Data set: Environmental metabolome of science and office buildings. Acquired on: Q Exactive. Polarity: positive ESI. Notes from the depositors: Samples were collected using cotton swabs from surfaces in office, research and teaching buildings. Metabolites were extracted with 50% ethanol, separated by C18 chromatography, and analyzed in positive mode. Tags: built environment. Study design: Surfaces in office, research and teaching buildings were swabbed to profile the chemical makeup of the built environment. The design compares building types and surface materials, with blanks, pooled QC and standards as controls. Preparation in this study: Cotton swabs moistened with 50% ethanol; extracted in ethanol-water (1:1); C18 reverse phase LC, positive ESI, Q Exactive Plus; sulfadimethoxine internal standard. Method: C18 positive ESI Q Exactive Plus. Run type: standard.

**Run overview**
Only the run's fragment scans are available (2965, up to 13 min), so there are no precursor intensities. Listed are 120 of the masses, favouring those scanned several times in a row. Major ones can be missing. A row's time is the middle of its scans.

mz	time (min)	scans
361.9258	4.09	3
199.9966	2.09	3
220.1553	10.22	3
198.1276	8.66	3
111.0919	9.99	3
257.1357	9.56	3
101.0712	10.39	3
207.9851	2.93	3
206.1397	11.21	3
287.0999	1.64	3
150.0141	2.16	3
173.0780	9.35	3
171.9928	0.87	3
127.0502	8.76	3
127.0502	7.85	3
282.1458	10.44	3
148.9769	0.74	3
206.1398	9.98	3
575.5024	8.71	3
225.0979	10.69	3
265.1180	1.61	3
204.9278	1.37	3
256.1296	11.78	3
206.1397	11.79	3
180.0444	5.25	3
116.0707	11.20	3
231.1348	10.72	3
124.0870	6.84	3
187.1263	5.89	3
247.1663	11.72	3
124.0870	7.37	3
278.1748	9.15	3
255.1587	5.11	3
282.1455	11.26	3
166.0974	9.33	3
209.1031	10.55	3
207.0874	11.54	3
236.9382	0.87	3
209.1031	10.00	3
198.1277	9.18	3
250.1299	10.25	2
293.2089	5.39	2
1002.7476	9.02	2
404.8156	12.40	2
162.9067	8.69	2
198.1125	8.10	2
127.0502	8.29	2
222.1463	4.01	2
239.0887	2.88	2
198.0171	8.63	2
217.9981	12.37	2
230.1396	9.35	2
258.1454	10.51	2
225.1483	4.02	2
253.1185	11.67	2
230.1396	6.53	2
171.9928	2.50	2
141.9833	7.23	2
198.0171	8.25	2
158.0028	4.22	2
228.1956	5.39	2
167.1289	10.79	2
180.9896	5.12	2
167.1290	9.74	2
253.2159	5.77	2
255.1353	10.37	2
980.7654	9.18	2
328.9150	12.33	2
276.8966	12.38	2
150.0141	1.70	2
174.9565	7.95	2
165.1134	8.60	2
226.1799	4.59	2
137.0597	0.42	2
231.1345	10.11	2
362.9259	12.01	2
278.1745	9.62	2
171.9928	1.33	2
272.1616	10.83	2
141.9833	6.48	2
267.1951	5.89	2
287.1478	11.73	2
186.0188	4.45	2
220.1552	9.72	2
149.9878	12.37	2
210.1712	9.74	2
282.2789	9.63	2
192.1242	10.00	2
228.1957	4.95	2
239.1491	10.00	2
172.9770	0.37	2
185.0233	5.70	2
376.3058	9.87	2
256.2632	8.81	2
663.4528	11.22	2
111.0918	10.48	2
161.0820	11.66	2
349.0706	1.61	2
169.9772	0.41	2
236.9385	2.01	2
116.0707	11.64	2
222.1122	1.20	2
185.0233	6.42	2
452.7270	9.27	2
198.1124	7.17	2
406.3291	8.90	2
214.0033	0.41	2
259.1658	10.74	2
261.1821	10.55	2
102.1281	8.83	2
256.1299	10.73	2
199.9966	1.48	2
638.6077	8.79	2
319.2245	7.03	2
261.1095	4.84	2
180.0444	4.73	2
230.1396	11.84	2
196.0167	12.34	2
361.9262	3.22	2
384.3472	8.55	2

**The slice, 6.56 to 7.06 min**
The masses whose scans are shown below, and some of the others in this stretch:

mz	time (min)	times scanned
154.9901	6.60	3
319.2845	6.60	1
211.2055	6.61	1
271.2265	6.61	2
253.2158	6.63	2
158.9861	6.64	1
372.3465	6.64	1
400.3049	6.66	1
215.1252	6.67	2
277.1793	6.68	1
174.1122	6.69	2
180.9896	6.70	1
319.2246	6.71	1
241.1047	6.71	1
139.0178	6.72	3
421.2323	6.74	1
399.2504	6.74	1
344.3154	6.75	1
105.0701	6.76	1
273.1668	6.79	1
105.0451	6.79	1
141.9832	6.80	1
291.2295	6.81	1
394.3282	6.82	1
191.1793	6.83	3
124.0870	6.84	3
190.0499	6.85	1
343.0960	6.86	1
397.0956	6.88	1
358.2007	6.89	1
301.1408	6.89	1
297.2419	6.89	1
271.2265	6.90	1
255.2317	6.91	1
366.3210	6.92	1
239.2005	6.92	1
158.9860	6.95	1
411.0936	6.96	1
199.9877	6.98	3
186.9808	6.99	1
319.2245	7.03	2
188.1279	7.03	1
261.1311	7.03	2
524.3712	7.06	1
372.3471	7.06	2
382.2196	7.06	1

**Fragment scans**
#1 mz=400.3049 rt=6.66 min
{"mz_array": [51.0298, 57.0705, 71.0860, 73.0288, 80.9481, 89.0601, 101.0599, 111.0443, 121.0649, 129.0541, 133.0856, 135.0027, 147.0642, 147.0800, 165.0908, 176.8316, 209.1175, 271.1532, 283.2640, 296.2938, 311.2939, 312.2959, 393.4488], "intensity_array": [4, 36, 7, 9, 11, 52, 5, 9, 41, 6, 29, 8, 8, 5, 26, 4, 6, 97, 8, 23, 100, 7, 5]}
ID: Ion formula C22H42NO5+; adduct and structure open.
Assigned peaks:
  57.0705 = C4H9+
  71.0860 = C5H11+
  73.0288 = C3H5O2+
  101.0599 = C5H9O2+
  111.0443 = C6H7O2+
  121.0649 = C8H9O+
  129.0541 = C6H9O3+
  147.0800 = C10H11O+
  165.0908 = C10H13O2+
  209.1175 = C12H17O3+
  271.1532 = C14H23O5+
  283.2640 = C18H35O2+
  296.2938 = C19H38NO+
  311.2939 = C20H39O2+

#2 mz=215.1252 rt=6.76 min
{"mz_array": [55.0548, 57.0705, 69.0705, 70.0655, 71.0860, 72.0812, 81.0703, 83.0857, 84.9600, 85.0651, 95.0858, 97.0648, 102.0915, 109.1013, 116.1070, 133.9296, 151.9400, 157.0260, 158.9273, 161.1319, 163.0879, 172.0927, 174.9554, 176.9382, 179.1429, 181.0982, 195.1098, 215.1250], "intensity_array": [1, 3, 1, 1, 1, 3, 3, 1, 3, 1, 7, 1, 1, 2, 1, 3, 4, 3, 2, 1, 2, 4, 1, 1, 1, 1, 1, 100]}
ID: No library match. No confident formula. By mass alone: 72.0812 C4H10N+, 71.0860 C5H11+, 70.0655 C4H8N+, 57.0705 C4H9+.

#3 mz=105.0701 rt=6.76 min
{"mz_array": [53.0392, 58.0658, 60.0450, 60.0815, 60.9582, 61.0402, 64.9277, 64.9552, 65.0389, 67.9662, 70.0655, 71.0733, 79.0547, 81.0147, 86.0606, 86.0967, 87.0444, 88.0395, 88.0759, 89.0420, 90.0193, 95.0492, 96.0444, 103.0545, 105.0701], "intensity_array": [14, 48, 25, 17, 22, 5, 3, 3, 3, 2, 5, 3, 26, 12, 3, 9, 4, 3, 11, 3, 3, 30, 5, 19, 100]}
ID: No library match. No confident formula. By mass alone: 103.0545 C8H7+, 79.0547 C6H7+, 65.0389 C5H5+, 53.0392 C4H5+.

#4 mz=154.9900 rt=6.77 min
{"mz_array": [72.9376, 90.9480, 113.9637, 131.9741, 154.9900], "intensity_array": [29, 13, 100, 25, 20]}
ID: Likely inorganic or metal-containing ion.

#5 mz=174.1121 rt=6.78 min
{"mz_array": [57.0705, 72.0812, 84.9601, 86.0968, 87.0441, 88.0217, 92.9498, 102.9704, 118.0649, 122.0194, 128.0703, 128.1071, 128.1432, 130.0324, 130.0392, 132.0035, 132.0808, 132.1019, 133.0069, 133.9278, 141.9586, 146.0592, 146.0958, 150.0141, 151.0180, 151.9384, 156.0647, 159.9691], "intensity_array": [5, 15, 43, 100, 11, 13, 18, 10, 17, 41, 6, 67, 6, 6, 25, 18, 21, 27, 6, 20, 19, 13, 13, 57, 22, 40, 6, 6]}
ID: Likely formula C8H15NO3 ([M+H]+, ion C8H16NO3+).

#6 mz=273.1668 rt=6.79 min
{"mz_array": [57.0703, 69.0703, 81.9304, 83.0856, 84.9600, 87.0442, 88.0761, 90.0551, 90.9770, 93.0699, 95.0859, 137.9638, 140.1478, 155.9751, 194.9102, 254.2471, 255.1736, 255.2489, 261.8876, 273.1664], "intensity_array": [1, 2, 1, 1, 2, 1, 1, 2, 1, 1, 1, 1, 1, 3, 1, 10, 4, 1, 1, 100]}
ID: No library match. No confident formula. By mass alone: 95.0859 C7H11+, 93.0699 C7H9+, 83.0856 C6H11+, 69.0703 C5H9+, 57.0703 C4H9+.

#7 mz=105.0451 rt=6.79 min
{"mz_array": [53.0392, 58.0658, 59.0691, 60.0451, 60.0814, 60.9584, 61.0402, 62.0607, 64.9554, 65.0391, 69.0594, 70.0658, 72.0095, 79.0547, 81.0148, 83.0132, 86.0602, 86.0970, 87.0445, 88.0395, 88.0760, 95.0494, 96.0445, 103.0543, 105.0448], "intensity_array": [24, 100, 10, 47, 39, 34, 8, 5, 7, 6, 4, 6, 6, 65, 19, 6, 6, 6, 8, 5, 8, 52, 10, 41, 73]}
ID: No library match. No confident formula.

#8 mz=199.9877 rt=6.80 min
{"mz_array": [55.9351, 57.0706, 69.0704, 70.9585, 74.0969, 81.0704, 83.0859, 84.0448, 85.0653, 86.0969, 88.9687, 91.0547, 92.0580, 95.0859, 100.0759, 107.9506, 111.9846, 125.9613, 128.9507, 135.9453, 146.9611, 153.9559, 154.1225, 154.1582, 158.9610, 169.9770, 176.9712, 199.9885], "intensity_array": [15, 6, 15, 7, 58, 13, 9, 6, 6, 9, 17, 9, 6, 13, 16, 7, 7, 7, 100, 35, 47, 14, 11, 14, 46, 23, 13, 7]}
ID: Reads as iron adduct ion (FeC5H8N2O3+).

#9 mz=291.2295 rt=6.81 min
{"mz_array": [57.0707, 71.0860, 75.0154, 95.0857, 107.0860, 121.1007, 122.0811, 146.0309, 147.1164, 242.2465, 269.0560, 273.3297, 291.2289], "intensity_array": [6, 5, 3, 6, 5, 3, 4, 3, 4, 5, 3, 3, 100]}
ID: Ion formula probably C17H32NaO2+. Another ion of the same compound would help confirm this.
Assigned peaks:
  57.0707 = C4H9+
  71.0860 = C5H11+
  95.0857 = C7H11+
  107.0860 = C8H11+
  121.1007 = C9H13+
  147.1164 = C11H15+
  291.2289 = C17H32NaO2+ precursor

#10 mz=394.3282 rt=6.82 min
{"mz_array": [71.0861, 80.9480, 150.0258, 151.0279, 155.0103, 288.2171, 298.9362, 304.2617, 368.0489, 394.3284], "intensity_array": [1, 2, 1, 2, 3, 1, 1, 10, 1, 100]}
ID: Ion formula probably C22H45NNaO3+. Another ion of the same compound would help confirm this.

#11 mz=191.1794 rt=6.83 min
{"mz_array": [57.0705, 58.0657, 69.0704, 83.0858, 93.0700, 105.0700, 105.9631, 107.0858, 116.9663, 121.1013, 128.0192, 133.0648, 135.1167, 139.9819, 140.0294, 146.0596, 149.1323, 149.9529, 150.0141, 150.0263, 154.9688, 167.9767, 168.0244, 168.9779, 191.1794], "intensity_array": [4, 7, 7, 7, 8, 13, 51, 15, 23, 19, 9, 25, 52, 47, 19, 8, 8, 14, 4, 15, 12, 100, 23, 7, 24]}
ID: Ion formula probably C14H23+. Much of the strong signal is not assigned to this ion.

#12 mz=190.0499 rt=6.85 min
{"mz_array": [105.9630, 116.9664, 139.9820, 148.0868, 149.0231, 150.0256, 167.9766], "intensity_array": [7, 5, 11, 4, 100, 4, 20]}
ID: Ion formula probably C10H8NO3+. Another ion of the same compound would help confirm this.
Assigned peaks:
  149.0231 = C8H5O3+

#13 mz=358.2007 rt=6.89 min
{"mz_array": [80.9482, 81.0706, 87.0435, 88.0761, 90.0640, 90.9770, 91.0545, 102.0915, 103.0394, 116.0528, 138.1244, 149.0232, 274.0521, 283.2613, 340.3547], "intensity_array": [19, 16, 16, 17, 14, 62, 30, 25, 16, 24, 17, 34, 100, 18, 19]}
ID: Ion formula probably C21H28NO4+. A better scan would help confirm this.

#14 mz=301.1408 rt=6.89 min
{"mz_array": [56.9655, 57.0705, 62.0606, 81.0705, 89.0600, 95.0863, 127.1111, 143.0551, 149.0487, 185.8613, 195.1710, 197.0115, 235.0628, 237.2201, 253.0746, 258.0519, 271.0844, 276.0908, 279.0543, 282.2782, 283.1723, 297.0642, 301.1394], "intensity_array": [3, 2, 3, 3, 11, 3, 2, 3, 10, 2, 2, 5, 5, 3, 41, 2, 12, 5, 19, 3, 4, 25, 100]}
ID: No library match. No confident formula. By mass alone: 95.0863 C7H11+, 89.0600 C4H9O2+, 81.0705 C6H9+, 62.0606 C2H8NO+, 57.0705 C4H9+.

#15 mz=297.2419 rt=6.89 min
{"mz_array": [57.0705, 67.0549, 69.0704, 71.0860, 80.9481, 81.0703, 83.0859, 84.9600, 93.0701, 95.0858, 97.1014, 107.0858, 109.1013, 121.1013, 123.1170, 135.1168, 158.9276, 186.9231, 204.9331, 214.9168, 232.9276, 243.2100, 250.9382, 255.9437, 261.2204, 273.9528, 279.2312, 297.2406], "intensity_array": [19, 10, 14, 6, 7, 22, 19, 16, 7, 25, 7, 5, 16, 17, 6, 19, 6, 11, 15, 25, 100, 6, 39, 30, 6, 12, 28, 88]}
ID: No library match. No confident formula. Precursor loses H2O to 279.2312. By mass alone: 135.1168 C10H15+, 123.1170 C9H15+, 121.1013 C9H13+, 109.1013 C8H13+, 107.0858 C8H11+, 97.1014 C7H13+, 95.0858 C7H11+, 93.0701 C7H9+, 83.0859 C6H11+, 81.0703 C6H9+, 71.0860 C5H11+, 69.0704 C5H9+, 67.0549 C5H7+, 57.0705 C4H9+.

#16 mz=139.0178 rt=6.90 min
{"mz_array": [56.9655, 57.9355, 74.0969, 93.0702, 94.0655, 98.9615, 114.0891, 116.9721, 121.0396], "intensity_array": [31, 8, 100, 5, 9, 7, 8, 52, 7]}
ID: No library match. No confident formula.

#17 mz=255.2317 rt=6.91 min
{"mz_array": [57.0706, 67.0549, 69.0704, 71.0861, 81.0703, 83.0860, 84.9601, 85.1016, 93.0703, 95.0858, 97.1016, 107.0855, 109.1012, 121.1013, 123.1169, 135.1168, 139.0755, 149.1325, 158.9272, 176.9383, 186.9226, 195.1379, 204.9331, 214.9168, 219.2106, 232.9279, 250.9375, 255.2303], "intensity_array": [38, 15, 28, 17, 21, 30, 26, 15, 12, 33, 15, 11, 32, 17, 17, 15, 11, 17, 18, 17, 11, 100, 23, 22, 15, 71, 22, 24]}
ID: Ion formula C16H31O2+; adduct and structure open. Class: Fatty Acyls.
Assigned peaks:
  57.0706 = C4H9+
  67.0549 = C5H7+
  69.0704 = C5H9+
  71.0861 = C5H11+
  81.0703 = C6H9+
  83.0860 = C6H11+
  85.1016 = C6H13+
  93.0703 = C7H9+
  95.0858 = C7H11+
  97.1016 = C7H13+
  107.0855 = C8H11+
  109.1012 = C8H13+
  121.1013 = C9H13+
  123.1169 = C9H15+
  135.1168 = C10H15+
  219.2106 = C16H27+
  255.2303 = C16H31O2+ precursor

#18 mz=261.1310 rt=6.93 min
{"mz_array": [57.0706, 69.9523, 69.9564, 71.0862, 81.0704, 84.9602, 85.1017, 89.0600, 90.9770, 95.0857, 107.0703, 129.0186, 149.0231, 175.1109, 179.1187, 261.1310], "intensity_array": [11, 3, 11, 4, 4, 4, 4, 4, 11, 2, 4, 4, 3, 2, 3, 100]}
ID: Ion formula C10H22NaO6+; adduct and structure open. Another ion of the same compound would help confirm this.

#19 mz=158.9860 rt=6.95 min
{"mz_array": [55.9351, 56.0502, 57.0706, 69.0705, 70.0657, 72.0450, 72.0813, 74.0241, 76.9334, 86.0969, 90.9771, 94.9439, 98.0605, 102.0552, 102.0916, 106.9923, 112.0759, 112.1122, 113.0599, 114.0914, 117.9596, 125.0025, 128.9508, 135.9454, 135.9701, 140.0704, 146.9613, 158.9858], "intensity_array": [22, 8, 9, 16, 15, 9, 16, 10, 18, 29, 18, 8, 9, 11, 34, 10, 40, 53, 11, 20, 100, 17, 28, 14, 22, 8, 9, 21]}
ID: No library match. No confident formula.

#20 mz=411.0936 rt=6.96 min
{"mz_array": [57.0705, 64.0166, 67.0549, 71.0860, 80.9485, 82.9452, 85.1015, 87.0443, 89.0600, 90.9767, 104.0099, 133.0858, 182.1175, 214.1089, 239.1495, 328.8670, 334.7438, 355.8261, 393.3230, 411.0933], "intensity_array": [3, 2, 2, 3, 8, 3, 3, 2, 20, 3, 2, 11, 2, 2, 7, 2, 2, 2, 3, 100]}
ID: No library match. No confident formula. By mass alone: 89.0600 C4H9O2+, 87.0443 C4H7O2+, 85.1015 C6H13+, 71.0860 C5H11+, 67.0549 C5H7+, 57.0705 C4H9+.

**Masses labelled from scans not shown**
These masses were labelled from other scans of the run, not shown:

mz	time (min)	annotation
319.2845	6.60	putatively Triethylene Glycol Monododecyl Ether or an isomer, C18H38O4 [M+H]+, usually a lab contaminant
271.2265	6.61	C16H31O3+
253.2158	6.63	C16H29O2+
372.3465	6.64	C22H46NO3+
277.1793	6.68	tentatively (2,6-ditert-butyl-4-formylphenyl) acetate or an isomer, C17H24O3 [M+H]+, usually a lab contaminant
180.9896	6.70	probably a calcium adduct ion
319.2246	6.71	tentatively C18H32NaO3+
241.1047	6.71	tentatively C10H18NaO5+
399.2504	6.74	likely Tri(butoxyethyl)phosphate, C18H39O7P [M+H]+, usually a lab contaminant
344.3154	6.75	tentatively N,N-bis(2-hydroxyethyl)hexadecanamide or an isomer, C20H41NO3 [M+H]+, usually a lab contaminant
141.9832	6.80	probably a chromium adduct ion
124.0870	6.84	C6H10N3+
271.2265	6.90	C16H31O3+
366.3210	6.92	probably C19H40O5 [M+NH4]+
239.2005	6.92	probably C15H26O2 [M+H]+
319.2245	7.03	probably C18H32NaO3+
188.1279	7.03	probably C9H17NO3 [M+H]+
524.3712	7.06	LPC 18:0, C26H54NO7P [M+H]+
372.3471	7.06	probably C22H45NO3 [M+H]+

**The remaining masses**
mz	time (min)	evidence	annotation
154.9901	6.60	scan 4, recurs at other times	probably an inorganic or metal-containing ion (perhaps background, or a peak's tail)
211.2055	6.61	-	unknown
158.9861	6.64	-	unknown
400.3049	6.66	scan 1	C22H42NO5+
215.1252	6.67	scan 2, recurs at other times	unknown (perhaps background, or a peak's tail)
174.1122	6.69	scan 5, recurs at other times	probably C8H15NO3 [M+H]+ (perhaps background, or a peak's tail)
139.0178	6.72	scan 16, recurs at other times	unknown (perhaps background, or a peak's tail)
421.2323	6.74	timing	probably [M+Na]+ of the molecule that gives 399.2504 (likely Tri(butoxyethyl)phosphate), usually a lab contaminant
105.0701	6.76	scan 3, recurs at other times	unknown (perhaps background, or a peak's tail)
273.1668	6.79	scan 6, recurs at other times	unknown (perhaps background, or a peak's tail)
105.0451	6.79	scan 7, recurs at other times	unknown (perhaps background, or a peak's tail)
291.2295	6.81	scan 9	tentatively C17H32NaO2+
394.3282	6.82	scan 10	tentatively C22H45NNaO3+
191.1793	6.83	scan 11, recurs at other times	tentatively C14H23+ (the spectrum may be mixed) (perhaps background, or a peak's tail)
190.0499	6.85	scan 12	tentatively C10H8NO3+
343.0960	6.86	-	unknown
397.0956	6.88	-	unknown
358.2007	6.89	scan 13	tentatively C21H28NO4+
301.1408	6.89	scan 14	unknown
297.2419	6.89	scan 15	unknown
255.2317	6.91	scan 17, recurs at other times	C16H31O2+ (perhaps background, or a peak's tail)
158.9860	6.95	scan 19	unknown
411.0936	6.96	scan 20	unknown
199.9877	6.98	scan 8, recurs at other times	probably an iron adduct ion (perhaps background, or a peak's tail)
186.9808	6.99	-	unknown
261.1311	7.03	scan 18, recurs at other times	probably C10H22NaO6+ (perhaps background, or a peak's tail)
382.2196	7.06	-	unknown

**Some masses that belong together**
- At 6.74 min, 2 masses probably come from one molecule, likely Tri(butoxyethyl)phosphate (C18H39O7P), usually a lab contaminant: 399.2504 [M+H]+ and 421.2323 [M+Na]+.